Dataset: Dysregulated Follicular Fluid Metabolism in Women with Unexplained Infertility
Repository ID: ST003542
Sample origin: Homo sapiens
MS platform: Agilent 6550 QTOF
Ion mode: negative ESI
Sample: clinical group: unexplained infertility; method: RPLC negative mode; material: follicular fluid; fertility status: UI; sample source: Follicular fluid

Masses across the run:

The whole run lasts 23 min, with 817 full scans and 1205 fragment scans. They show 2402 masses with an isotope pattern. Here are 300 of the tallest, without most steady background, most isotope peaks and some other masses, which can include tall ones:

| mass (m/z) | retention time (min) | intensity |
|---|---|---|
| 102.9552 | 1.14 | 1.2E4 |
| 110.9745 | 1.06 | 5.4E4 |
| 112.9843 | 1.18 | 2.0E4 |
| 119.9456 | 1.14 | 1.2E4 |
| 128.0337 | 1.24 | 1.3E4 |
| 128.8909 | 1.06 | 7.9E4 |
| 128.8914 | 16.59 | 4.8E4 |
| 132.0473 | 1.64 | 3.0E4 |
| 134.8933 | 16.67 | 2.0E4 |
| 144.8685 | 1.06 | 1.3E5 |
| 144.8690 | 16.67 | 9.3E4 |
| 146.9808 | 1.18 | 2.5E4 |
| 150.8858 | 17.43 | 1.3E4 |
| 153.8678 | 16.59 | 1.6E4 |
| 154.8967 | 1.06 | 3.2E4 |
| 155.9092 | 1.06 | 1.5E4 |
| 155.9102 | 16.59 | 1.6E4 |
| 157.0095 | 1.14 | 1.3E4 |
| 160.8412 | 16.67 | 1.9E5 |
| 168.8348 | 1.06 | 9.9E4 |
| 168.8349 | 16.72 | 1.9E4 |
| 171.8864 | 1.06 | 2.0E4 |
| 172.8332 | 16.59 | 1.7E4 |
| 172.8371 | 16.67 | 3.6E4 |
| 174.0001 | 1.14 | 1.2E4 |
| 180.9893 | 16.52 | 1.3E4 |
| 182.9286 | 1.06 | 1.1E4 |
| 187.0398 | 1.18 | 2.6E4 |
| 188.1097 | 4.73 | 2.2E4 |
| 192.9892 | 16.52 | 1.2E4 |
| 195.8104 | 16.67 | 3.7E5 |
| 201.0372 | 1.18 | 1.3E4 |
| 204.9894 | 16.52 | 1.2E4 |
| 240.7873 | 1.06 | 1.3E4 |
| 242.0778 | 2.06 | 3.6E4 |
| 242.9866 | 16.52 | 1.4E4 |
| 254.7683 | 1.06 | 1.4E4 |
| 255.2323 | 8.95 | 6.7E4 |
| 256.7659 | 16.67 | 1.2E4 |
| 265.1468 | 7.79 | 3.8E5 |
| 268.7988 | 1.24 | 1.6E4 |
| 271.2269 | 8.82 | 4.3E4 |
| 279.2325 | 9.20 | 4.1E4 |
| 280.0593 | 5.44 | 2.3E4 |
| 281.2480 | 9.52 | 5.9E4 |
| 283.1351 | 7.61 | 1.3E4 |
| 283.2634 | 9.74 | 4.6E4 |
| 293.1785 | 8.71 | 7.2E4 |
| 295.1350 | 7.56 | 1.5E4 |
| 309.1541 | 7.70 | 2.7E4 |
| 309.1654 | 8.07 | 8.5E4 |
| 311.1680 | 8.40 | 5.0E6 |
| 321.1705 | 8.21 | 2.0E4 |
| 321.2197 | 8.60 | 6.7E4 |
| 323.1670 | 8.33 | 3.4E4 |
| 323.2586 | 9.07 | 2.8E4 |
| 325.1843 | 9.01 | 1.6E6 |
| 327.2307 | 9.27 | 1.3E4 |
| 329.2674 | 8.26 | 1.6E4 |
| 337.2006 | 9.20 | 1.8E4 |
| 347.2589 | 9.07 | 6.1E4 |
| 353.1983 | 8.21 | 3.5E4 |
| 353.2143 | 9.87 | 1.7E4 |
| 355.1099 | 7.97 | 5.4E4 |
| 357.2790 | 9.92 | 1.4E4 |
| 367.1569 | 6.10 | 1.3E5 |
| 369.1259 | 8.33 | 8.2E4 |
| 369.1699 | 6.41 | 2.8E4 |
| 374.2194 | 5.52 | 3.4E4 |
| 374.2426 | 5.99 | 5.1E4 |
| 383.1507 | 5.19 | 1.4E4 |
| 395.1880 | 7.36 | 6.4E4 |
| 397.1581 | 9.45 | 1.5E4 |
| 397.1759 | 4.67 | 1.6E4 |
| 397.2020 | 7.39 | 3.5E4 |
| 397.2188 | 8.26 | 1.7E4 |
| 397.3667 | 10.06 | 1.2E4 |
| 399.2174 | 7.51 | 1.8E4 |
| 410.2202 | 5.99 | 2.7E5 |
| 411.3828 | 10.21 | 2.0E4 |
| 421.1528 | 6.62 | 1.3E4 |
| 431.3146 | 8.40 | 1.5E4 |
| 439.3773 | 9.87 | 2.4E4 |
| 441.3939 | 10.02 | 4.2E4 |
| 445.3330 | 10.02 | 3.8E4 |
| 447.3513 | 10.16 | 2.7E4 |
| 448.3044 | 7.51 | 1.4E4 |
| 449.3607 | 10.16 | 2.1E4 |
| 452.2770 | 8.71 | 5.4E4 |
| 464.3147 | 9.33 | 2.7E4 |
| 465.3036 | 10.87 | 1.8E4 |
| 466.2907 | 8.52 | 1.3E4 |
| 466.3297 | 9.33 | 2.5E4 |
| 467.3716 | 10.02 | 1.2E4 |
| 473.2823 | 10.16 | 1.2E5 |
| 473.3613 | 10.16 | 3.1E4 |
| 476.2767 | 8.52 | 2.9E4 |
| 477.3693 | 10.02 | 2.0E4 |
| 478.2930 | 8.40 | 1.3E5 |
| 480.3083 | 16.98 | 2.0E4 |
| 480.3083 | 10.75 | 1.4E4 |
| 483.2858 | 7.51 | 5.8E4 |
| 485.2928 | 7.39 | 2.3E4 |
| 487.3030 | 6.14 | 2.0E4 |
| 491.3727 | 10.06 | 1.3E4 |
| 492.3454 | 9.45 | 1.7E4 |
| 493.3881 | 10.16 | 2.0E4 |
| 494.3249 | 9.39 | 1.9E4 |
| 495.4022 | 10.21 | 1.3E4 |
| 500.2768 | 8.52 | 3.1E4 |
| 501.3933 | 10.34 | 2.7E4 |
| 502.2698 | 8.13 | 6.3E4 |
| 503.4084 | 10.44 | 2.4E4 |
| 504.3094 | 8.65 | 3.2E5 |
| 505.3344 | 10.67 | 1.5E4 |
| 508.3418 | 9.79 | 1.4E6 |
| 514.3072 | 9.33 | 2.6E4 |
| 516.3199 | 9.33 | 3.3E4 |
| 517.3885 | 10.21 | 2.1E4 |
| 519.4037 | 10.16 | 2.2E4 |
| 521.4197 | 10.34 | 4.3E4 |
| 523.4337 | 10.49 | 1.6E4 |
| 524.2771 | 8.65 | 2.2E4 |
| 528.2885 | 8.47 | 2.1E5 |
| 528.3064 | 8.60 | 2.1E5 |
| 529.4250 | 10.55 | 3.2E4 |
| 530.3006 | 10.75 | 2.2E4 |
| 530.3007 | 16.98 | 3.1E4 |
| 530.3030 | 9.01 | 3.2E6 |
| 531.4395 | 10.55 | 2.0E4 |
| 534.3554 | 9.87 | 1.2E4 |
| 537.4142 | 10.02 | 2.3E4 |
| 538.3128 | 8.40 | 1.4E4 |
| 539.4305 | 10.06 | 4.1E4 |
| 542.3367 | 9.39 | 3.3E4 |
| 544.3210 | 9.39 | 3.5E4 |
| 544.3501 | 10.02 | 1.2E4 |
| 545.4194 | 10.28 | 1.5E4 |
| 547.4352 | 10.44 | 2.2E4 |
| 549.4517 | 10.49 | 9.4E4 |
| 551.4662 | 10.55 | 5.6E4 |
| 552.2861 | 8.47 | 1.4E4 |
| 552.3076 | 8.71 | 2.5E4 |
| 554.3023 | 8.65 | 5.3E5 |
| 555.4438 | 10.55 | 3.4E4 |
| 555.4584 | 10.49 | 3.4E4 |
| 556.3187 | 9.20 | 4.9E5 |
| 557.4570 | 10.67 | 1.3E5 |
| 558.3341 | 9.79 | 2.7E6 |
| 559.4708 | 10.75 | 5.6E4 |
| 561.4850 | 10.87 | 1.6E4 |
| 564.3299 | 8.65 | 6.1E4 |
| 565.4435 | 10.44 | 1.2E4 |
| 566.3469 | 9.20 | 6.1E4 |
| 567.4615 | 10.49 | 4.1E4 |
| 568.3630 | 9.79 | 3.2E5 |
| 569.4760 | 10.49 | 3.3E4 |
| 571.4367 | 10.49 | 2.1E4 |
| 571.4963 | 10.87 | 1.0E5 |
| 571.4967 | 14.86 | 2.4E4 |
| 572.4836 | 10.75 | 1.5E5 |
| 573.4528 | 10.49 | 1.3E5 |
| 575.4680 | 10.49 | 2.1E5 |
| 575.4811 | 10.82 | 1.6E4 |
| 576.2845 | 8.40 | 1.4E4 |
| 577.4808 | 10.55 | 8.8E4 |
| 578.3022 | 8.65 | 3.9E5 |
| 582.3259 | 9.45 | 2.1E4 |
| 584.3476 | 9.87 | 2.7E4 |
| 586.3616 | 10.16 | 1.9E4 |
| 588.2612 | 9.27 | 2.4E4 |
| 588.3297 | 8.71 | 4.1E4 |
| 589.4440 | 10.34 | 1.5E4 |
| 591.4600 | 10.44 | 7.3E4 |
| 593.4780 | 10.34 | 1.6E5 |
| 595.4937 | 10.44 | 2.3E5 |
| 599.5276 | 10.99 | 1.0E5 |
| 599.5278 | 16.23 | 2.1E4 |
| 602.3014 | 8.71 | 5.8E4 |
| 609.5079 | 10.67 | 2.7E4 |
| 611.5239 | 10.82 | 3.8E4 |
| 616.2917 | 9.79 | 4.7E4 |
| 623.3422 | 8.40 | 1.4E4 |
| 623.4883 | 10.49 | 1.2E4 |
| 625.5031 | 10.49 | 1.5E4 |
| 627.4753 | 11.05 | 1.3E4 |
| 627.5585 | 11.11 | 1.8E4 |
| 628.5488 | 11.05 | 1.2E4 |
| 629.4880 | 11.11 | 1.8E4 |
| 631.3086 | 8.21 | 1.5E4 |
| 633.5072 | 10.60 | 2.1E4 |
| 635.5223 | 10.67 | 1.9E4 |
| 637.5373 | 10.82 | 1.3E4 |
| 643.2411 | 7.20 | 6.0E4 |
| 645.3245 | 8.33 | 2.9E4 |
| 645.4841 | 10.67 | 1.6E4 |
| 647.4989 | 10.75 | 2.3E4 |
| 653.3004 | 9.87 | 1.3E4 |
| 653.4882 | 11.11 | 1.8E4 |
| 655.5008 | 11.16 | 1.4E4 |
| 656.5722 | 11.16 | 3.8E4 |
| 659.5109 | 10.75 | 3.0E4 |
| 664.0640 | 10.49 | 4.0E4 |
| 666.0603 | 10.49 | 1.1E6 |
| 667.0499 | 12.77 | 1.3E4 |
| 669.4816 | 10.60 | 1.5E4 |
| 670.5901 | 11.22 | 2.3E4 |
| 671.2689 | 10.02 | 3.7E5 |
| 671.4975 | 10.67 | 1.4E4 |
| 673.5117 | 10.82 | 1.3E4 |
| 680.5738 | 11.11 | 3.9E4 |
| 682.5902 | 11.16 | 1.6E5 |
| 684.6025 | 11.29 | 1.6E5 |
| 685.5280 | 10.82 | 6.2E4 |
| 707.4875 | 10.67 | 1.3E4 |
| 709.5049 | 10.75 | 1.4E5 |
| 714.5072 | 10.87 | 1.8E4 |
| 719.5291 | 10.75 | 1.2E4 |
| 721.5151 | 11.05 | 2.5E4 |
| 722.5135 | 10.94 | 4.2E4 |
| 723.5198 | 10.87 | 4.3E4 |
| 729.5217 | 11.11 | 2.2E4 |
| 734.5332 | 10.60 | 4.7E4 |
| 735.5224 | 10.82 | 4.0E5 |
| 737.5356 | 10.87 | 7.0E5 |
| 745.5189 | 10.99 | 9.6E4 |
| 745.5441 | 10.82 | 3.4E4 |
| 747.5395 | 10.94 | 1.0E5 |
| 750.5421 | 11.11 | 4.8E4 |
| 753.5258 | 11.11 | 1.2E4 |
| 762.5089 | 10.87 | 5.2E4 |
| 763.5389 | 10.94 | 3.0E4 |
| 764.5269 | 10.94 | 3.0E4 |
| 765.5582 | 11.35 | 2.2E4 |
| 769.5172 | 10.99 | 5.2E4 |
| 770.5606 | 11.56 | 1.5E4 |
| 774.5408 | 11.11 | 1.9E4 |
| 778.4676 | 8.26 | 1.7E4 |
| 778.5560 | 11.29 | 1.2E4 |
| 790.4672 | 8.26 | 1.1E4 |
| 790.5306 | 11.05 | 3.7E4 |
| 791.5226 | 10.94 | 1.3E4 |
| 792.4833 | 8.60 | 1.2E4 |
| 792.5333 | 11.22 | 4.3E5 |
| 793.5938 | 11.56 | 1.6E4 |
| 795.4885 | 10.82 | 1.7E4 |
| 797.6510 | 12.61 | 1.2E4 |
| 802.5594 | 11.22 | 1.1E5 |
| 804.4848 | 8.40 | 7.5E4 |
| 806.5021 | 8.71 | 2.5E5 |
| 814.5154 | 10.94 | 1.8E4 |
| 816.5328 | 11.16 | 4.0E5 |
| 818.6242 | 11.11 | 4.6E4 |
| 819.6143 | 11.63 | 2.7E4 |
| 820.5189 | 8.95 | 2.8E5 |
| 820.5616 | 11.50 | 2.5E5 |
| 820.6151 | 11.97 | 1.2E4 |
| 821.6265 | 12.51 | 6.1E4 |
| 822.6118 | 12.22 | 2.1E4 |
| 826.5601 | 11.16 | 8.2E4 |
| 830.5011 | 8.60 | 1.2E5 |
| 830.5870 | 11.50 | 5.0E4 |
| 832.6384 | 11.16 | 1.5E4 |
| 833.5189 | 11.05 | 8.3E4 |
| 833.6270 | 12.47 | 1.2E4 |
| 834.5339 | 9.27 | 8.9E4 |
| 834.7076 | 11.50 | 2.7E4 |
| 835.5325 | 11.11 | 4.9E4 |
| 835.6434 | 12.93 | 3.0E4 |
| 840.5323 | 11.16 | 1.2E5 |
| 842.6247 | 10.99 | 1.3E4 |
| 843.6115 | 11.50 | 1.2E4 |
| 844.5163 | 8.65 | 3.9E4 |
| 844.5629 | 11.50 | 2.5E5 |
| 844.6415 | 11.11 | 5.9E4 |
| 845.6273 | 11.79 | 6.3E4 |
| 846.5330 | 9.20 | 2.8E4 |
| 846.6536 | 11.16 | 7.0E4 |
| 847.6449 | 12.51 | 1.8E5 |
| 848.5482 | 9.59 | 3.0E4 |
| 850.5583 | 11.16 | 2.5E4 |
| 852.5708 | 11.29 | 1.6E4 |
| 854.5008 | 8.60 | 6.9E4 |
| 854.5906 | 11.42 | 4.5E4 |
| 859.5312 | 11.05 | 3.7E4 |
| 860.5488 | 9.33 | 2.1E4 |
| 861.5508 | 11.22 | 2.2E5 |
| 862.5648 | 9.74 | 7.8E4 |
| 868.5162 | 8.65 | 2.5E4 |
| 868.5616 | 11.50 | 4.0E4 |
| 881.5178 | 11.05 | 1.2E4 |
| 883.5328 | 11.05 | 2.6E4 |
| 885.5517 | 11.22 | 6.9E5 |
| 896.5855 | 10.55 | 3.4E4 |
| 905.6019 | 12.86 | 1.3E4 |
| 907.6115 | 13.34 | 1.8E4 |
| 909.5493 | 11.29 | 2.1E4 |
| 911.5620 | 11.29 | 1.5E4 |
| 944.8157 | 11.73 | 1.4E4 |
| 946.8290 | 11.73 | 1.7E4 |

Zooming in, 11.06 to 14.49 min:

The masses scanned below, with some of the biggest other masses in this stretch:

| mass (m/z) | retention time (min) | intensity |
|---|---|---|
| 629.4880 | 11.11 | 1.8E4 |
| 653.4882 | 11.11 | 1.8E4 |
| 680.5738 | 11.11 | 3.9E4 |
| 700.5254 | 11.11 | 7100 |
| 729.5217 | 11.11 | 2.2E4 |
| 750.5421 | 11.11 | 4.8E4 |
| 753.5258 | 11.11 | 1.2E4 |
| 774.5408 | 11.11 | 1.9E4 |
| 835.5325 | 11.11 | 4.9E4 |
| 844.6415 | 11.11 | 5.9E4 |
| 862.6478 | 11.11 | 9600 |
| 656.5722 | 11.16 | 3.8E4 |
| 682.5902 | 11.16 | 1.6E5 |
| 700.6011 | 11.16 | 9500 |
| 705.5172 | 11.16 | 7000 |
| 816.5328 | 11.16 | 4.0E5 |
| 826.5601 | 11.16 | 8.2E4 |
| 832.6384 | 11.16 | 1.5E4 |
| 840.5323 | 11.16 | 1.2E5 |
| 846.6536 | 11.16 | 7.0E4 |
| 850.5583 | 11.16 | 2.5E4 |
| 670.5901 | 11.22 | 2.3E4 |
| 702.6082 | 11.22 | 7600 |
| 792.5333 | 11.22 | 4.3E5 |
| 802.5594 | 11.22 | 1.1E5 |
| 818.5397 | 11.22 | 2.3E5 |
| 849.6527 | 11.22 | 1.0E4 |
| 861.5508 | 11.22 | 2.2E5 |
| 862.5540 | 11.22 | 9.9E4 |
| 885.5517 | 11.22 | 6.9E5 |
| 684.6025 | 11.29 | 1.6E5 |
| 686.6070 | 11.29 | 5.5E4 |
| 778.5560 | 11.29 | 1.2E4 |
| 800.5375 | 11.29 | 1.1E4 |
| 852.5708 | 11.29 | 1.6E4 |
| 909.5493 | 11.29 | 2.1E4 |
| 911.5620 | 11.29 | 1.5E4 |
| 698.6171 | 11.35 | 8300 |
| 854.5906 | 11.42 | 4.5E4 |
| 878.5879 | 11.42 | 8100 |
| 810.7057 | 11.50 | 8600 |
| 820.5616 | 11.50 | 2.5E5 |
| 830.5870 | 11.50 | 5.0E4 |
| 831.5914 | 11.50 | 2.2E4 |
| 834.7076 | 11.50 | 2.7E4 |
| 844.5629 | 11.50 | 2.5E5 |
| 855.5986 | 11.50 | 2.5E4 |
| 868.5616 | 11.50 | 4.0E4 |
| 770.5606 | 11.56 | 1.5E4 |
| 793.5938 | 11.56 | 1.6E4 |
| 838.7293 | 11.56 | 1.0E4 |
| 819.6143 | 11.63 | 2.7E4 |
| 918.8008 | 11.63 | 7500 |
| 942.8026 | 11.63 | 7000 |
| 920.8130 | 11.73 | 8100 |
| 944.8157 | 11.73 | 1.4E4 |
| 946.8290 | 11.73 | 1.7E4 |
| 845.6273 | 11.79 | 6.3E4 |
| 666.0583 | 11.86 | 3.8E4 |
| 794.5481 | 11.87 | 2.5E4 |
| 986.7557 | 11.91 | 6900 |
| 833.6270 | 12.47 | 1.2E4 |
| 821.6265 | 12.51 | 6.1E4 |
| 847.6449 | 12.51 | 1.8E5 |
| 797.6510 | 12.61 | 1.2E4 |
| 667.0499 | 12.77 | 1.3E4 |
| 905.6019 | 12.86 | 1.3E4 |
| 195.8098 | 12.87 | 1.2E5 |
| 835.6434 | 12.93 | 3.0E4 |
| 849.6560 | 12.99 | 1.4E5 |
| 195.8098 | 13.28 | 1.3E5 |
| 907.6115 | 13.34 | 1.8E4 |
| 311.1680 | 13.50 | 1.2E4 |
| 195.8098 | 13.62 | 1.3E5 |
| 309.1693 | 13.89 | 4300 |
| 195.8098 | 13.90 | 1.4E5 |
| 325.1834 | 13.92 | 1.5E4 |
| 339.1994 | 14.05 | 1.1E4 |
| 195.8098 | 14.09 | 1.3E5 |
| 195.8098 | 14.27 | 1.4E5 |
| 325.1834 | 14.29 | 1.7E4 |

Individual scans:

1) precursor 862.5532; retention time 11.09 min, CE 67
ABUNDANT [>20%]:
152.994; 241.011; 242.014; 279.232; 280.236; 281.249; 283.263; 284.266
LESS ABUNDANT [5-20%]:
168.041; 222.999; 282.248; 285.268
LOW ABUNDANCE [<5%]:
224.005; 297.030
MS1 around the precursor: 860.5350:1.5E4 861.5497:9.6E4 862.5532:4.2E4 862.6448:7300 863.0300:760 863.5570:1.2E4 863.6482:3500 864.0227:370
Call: Tentatively the lipid PE 42:7 (C47H80NO8P, [M+HCOO]-). (p = 0.59).
Peak assignments:
152.994 C3H6O5P-
168.041 C4H11NO4P-
222.999 C6H8O7P-
241.011 C6H10O8P-
279.232 C18H31O2-
283.263 C18H35O2-
297.030 C16H10O4P-

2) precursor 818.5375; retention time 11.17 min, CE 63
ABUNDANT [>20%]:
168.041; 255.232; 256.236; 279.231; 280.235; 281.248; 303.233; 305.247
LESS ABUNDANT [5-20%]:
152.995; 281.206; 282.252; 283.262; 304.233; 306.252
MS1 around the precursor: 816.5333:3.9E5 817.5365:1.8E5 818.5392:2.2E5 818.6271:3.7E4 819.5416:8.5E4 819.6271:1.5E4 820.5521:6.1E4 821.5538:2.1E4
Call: Ion formula probably C44H82ClNO8P-. (p = 0.54).
Peak assignments:
255.232 C16H31O2-
279.231 C18H31O2-
283.262 C18H35O2-
305.247 C20H33O2-

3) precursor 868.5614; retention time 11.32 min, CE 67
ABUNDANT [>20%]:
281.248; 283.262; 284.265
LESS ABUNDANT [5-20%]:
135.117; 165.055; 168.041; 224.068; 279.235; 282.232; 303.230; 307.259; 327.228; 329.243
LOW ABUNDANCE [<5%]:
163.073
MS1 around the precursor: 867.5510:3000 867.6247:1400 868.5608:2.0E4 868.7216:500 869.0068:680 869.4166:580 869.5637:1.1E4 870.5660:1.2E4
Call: Ion formula probably C45H84NNaO11P-. This ion alone may not settle the call. (p = 0.83).
Peak assignments:
135.117 C10H15-
163.073 C8H12NaO2-
165.055 C9H9O3-
283.262 C18H35O2-
307.259 C18H36NaO2-
329.243 C20H34NaO2-

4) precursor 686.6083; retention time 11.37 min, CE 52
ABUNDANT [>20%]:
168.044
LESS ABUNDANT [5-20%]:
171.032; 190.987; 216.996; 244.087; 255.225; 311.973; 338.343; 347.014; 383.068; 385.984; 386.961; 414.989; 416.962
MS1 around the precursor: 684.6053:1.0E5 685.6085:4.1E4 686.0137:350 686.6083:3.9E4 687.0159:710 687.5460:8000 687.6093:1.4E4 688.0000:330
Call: Tentative formulas, best first: C41H84NO4S-, score 0.08.

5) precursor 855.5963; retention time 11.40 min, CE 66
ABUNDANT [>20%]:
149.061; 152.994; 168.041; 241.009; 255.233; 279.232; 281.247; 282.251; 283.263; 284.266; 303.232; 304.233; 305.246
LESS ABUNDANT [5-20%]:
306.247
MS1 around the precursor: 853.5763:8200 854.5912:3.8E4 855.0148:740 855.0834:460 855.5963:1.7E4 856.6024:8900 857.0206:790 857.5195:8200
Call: Unassigned.

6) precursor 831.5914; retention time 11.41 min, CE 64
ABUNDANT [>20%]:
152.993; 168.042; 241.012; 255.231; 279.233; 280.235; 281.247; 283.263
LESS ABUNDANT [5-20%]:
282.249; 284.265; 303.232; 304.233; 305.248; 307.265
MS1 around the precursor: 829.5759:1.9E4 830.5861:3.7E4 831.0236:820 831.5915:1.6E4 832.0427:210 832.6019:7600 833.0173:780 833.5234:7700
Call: Likely the lipid PC 36:2 (C44H84NO8P, [M+HCOO]-). The selected precursor is its M+1 isotope peak. (p = 0.71)

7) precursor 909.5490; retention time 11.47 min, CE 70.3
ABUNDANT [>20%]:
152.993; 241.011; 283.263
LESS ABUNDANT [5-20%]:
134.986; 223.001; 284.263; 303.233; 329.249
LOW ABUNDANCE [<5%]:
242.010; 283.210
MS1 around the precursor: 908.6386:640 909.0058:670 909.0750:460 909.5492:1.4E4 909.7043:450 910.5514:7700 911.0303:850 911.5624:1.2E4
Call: Ion C49H82O13P-, likely [M-H]- of C49H83O13P; structure open. (p = 0.95).
Peak assignments:
241.011 C6H10O8P-
283.263 C18H35O2-

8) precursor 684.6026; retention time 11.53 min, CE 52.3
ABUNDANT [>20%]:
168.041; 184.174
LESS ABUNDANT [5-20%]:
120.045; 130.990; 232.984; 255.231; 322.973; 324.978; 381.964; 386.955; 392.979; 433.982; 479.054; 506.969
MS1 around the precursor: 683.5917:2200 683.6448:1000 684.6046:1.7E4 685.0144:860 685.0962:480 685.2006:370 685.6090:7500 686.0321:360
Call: Tentative formulas, best first: C42H83ClNO3-, score 0.25.

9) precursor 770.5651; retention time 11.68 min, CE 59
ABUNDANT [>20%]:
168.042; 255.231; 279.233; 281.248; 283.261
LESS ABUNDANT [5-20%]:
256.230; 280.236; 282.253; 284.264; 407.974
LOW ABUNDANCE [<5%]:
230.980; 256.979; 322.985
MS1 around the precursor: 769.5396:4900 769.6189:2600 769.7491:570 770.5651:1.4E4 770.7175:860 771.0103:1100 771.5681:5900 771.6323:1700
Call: Ion formula probably C43H81NO8P-. This ion alone may not settle the call. (p = 0.69).
Peak assignments:
168.042 C4H11NO4P-
255.231 C16H31O2-
283.261 C18H35O2-

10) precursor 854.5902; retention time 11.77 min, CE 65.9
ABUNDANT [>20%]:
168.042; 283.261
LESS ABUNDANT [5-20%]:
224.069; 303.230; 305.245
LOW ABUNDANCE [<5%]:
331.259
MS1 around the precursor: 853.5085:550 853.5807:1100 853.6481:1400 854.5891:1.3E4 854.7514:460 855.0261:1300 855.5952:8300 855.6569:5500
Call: Ion formula probably C47H85NO10P-. This scan alone may not settle the call. (p = 0.81).
Peak assignments:
168.042 C4H11NO4P-
224.069 C14H10NO2-
283.261 C18H35O2-
303.230 C20H31O2-
305.245 C20H33O2-

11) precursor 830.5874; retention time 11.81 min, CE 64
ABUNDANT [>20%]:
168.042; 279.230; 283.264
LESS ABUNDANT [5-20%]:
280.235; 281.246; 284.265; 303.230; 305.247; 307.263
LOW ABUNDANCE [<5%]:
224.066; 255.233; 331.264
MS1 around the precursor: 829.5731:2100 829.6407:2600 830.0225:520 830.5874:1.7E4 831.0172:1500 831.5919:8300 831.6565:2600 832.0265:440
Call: Likely the lipid PC 36:2 (C44H84NO8P, [M+HCOO]-). (p = 0.75).
Peak assignments:
168.042 C4H11NO4P-
279.230 C18H31O2-
281.246 C18H33O2-
303.230 C20H31O2-
305.247 C20H33O2-
307.263 C20H35O2-

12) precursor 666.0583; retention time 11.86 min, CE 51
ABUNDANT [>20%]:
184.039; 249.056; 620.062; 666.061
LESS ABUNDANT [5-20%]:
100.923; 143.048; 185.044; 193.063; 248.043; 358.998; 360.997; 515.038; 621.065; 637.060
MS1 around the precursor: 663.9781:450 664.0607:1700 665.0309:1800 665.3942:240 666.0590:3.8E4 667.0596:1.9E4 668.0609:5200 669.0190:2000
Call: Tentative formulas, best first: C30H21NO15P-, score 0.21.

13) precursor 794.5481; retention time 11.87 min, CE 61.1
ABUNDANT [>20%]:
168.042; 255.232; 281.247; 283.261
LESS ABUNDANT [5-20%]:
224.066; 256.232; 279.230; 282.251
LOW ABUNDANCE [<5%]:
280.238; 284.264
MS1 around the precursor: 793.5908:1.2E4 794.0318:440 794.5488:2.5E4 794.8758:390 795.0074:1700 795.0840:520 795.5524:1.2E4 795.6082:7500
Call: Tentatively the lipid PC 34:1 (C42H82NO8P, [M+Cl]-). (p = 0.50).
Peak assignments:
255.232 C16H31O2-
279.230 C18H31O2-
281.247 C18H33O2-
283.261 C18H35O2-

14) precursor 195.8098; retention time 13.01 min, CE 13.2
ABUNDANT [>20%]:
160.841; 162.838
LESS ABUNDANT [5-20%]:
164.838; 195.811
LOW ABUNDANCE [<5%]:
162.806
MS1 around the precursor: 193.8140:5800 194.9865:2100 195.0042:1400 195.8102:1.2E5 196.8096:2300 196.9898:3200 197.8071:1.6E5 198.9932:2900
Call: Likely inorganic or metal-containing ion. (p = 0.80)

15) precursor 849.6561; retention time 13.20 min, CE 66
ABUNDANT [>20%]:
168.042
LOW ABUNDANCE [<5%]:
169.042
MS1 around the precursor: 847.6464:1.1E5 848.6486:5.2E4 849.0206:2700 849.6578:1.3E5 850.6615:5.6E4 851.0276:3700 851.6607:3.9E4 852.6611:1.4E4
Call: Tentatively the lipid SM 42:1;O2 (C47H95N2O6P, [M+Cl]-). (p = 0.54)

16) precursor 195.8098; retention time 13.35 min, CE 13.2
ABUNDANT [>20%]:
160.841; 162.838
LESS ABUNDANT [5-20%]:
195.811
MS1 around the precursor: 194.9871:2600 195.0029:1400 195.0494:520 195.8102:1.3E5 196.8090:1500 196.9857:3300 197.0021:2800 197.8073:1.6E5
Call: Likely inorganic or metal-containing ion. (p = 0.80)

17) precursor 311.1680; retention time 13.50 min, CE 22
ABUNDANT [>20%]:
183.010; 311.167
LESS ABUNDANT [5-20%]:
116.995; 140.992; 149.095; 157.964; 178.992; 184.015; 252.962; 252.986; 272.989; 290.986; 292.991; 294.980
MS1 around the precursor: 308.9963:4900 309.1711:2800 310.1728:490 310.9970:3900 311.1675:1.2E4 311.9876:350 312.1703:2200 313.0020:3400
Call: Ion formula probably C17H27O3S-. This scan alone may not settle the call.

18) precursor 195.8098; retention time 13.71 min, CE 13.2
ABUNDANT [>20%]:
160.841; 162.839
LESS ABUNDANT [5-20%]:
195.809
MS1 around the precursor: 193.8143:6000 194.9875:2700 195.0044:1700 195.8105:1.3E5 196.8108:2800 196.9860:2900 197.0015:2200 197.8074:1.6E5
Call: Likely inorganic or metal-containing ion. (p = 0.80)

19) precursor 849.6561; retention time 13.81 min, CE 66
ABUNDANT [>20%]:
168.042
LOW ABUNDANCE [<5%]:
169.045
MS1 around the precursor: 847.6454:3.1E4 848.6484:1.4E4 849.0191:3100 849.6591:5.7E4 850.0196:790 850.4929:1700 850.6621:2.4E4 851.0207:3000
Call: Tentatively the lipid SM 42:1;O2 (C47H95N2O6P, [M+Cl]-). (p = 0.54)

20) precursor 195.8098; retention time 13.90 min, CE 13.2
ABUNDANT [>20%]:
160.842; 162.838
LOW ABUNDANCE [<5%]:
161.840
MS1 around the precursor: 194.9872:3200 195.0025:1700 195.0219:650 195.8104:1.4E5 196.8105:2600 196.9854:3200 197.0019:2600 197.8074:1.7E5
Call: Likely inorganic or metal-containing ion. (p = 0.80)

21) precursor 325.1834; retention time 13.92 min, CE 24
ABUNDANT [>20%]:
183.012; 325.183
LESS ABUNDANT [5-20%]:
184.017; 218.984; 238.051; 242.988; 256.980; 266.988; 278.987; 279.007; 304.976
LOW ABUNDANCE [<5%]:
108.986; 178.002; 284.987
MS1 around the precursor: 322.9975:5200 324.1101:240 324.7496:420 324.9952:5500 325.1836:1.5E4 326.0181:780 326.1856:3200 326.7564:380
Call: Ion formula probably C18H29O3S-. (p = 0.69). Likely class: Benzene and substituted derivatives.
Peak assignments:
183.012 C8H7O3S-
325.183 C18H29O3S- (precursor)
Candidates for C18H30O3S [M-H]-, with the chance of each:
Dodecylbenzenesulfonic acid, CCCCCCCCCCCCc1ccc(S(=O)(=O)O)cc1, p=0.25
4-dodecan-3-ylbenzenesulfonic acid, CCCCCCCCCC(CC)c1ccc(S(=O)(=O)O)cc1, p=0.04
not listed, p=0.71

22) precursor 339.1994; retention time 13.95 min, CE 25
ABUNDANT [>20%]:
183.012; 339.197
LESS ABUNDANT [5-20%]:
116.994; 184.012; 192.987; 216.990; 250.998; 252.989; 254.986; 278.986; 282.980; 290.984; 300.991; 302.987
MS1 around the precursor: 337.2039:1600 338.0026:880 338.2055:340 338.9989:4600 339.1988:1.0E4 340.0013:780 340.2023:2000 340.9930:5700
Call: Tentative formulas, best first: C19H31O3S-, score 0.10.

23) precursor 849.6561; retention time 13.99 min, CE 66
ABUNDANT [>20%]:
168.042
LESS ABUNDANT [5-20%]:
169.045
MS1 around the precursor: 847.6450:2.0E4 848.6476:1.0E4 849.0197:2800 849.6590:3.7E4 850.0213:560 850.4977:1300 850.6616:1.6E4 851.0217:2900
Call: Tentatively the lipid SM 42:1;O2 (C47H95N2O6P, [M+Cl]-). (p = 0.54)

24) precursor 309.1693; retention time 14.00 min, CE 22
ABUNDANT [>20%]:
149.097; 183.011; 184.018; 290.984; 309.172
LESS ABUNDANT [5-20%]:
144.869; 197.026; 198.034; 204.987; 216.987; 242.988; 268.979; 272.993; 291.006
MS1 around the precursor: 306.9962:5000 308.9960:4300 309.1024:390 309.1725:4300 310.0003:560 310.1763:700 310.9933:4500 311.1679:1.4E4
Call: Ion formula probably C17H25O5-. Some main peaks are unassigned, so the spectrum may be mixed.

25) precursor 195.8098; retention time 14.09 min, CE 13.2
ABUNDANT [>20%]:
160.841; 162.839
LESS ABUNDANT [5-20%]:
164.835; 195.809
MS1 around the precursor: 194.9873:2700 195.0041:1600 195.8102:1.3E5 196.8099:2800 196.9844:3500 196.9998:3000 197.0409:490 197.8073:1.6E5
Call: Likely inorganic or metal-containing ion. (p = 0.80)

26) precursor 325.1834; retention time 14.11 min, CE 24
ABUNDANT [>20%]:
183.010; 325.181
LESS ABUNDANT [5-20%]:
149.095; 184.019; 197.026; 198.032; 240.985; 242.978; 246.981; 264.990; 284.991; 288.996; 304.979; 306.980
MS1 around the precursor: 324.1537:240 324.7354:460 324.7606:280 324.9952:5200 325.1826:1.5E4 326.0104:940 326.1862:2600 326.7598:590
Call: Composition C18H29O3S-; not identified further. This scan alone may not settle the call.

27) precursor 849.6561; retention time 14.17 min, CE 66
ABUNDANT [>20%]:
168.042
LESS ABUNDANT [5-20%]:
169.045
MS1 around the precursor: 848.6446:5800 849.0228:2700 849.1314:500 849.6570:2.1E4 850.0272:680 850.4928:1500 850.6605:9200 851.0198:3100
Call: Tentatively the lipid SM 42:1;O2 (C47H95N2O6P, [M+Cl]-). (p = 0.54)

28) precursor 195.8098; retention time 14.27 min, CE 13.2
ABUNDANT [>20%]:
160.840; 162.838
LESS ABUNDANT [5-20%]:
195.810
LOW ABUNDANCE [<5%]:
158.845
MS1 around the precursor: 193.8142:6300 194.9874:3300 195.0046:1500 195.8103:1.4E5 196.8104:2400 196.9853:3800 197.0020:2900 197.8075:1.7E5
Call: Likely inorganic or metal-containing ion. (p = 0.80)

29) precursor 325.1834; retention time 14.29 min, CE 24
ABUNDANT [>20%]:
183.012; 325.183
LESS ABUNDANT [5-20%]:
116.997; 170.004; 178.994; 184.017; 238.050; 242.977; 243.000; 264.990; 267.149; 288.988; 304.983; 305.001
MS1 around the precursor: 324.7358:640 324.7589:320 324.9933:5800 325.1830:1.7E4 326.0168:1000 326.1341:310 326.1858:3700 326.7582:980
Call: Ion formula probably C18H29O3S-.

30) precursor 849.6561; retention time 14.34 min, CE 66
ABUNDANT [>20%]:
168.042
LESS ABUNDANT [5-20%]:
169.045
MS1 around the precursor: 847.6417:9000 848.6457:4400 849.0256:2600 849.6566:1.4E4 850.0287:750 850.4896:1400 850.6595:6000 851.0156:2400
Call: Tentatively the lipid SM 42:1;O2 (C47H95N2O6P, [M+Cl]-). (p = 0.52)

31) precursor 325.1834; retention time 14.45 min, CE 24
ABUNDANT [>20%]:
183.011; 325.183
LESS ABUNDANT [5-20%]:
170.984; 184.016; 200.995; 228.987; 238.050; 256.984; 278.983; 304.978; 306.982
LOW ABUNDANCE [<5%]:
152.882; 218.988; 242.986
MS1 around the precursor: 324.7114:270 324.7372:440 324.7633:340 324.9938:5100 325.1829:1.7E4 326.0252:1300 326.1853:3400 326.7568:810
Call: Composition C18H29O3S-; not identified further. This scan alone may not settle the call.

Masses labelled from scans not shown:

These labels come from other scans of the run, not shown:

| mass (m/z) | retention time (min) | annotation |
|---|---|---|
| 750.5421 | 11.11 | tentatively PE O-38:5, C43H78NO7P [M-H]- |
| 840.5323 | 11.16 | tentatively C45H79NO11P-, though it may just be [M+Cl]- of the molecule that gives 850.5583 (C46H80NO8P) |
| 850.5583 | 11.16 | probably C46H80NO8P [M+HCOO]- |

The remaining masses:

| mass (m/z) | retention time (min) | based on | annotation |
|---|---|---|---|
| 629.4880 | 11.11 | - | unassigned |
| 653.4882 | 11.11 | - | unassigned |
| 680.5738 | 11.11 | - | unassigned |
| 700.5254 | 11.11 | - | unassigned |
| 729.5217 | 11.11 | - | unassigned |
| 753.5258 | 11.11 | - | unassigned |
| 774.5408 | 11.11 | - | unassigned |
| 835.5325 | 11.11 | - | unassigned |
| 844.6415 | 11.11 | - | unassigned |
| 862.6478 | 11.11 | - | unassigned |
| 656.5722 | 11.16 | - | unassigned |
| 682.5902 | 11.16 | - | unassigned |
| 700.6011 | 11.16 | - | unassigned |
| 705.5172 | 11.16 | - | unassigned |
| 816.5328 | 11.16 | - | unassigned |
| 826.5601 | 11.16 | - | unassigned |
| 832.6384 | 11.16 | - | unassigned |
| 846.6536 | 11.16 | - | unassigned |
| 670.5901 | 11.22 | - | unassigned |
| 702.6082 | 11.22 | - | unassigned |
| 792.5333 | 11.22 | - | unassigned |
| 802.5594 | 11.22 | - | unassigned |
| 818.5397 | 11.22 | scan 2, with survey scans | probably an isotope peak of 816.5328, and not the ion that its scan alone suggests |
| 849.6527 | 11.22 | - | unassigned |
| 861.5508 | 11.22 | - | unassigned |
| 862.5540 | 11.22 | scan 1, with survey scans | probably an isotope peak of 861.5508, and not the ion that its scan alone suggests |
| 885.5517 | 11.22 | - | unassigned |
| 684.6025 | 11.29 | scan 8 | unassigned |
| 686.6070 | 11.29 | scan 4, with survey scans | probably an isotope peak of 684.6025 |
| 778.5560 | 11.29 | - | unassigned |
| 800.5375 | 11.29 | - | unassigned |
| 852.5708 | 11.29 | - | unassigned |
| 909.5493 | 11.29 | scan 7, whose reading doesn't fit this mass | unassigned |
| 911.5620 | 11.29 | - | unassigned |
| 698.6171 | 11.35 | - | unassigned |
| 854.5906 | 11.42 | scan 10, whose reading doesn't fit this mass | unassigned |
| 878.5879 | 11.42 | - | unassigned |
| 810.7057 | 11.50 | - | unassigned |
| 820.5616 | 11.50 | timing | probably [M+Cl]- of the molecule that gives 830.5870 (likely PC 36:2) |
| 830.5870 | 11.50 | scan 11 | likely PC 36:2, C44H84NO8P [M+HCOO]- |
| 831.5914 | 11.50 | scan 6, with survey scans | probably an isotope peak of 830.5870 |
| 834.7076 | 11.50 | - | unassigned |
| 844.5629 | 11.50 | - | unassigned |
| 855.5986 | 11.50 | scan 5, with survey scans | probably an isotope peak of 854.5906 |
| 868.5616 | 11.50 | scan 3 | tentatively C45H84NNaO11P- |
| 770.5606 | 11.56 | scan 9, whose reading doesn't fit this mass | unassigned |
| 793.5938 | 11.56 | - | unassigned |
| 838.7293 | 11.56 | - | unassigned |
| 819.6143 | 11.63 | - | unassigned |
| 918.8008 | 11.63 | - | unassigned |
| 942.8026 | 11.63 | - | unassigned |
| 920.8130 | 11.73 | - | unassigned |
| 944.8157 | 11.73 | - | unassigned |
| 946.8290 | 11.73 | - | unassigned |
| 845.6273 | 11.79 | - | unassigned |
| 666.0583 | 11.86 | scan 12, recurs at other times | unassigned (perhaps background, or a peak's tail) |
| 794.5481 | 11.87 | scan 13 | tentatively PC 34:1, C42H82NO8P [M+Cl]- |
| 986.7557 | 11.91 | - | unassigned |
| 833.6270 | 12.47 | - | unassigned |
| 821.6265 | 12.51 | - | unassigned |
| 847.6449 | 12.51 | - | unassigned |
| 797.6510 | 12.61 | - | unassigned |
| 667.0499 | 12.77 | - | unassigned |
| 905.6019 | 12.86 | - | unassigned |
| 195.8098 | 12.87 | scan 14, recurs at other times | probably an inorganic or metal-containing ion (perhaps background, or a peak's tail) |
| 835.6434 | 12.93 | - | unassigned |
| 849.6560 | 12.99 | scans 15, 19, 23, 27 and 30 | tentatively SM 42:1;O2, C47H95N2O6P [M+Cl]- |
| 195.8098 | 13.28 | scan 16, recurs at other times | probably an inorganic or metal-containing ion (perhaps background, or a peak's tail) |
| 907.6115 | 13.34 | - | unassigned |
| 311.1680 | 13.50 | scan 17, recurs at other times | tentatively C17H27O3S- (perhaps background, or a peak's tail) |
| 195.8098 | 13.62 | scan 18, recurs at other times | probably an inorganic or metal-containing ion (perhaps background, or a peak's tail) |
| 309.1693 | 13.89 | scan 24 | tentatively C17H25O5- (the spectrum may be mixed) |
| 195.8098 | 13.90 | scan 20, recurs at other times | probably an inorganic or metal-containing ion (perhaps background, or a peak's tail) |
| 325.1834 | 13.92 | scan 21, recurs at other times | tentatively C18H29O3S- (perhaps background, or a peak's tail) |
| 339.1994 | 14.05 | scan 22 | unassigned |
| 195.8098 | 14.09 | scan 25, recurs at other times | probably an inorganic or metal-containing ion (perhaps background, or a peak's tail) |
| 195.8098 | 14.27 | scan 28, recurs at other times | probably an inorganic or metal-containing ion (perhaps background, or a peak's tail) |
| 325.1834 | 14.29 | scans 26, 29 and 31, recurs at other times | probably C18H29O3S- (perhaps background, or a peak's tail) |

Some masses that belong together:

- At 11.50 min, 2 masses probably come from one molecule, likely PC 36:2 (C44H84NO8P): 830.5870 [M+HCOO]- and 820.5616 [M+Cl]-.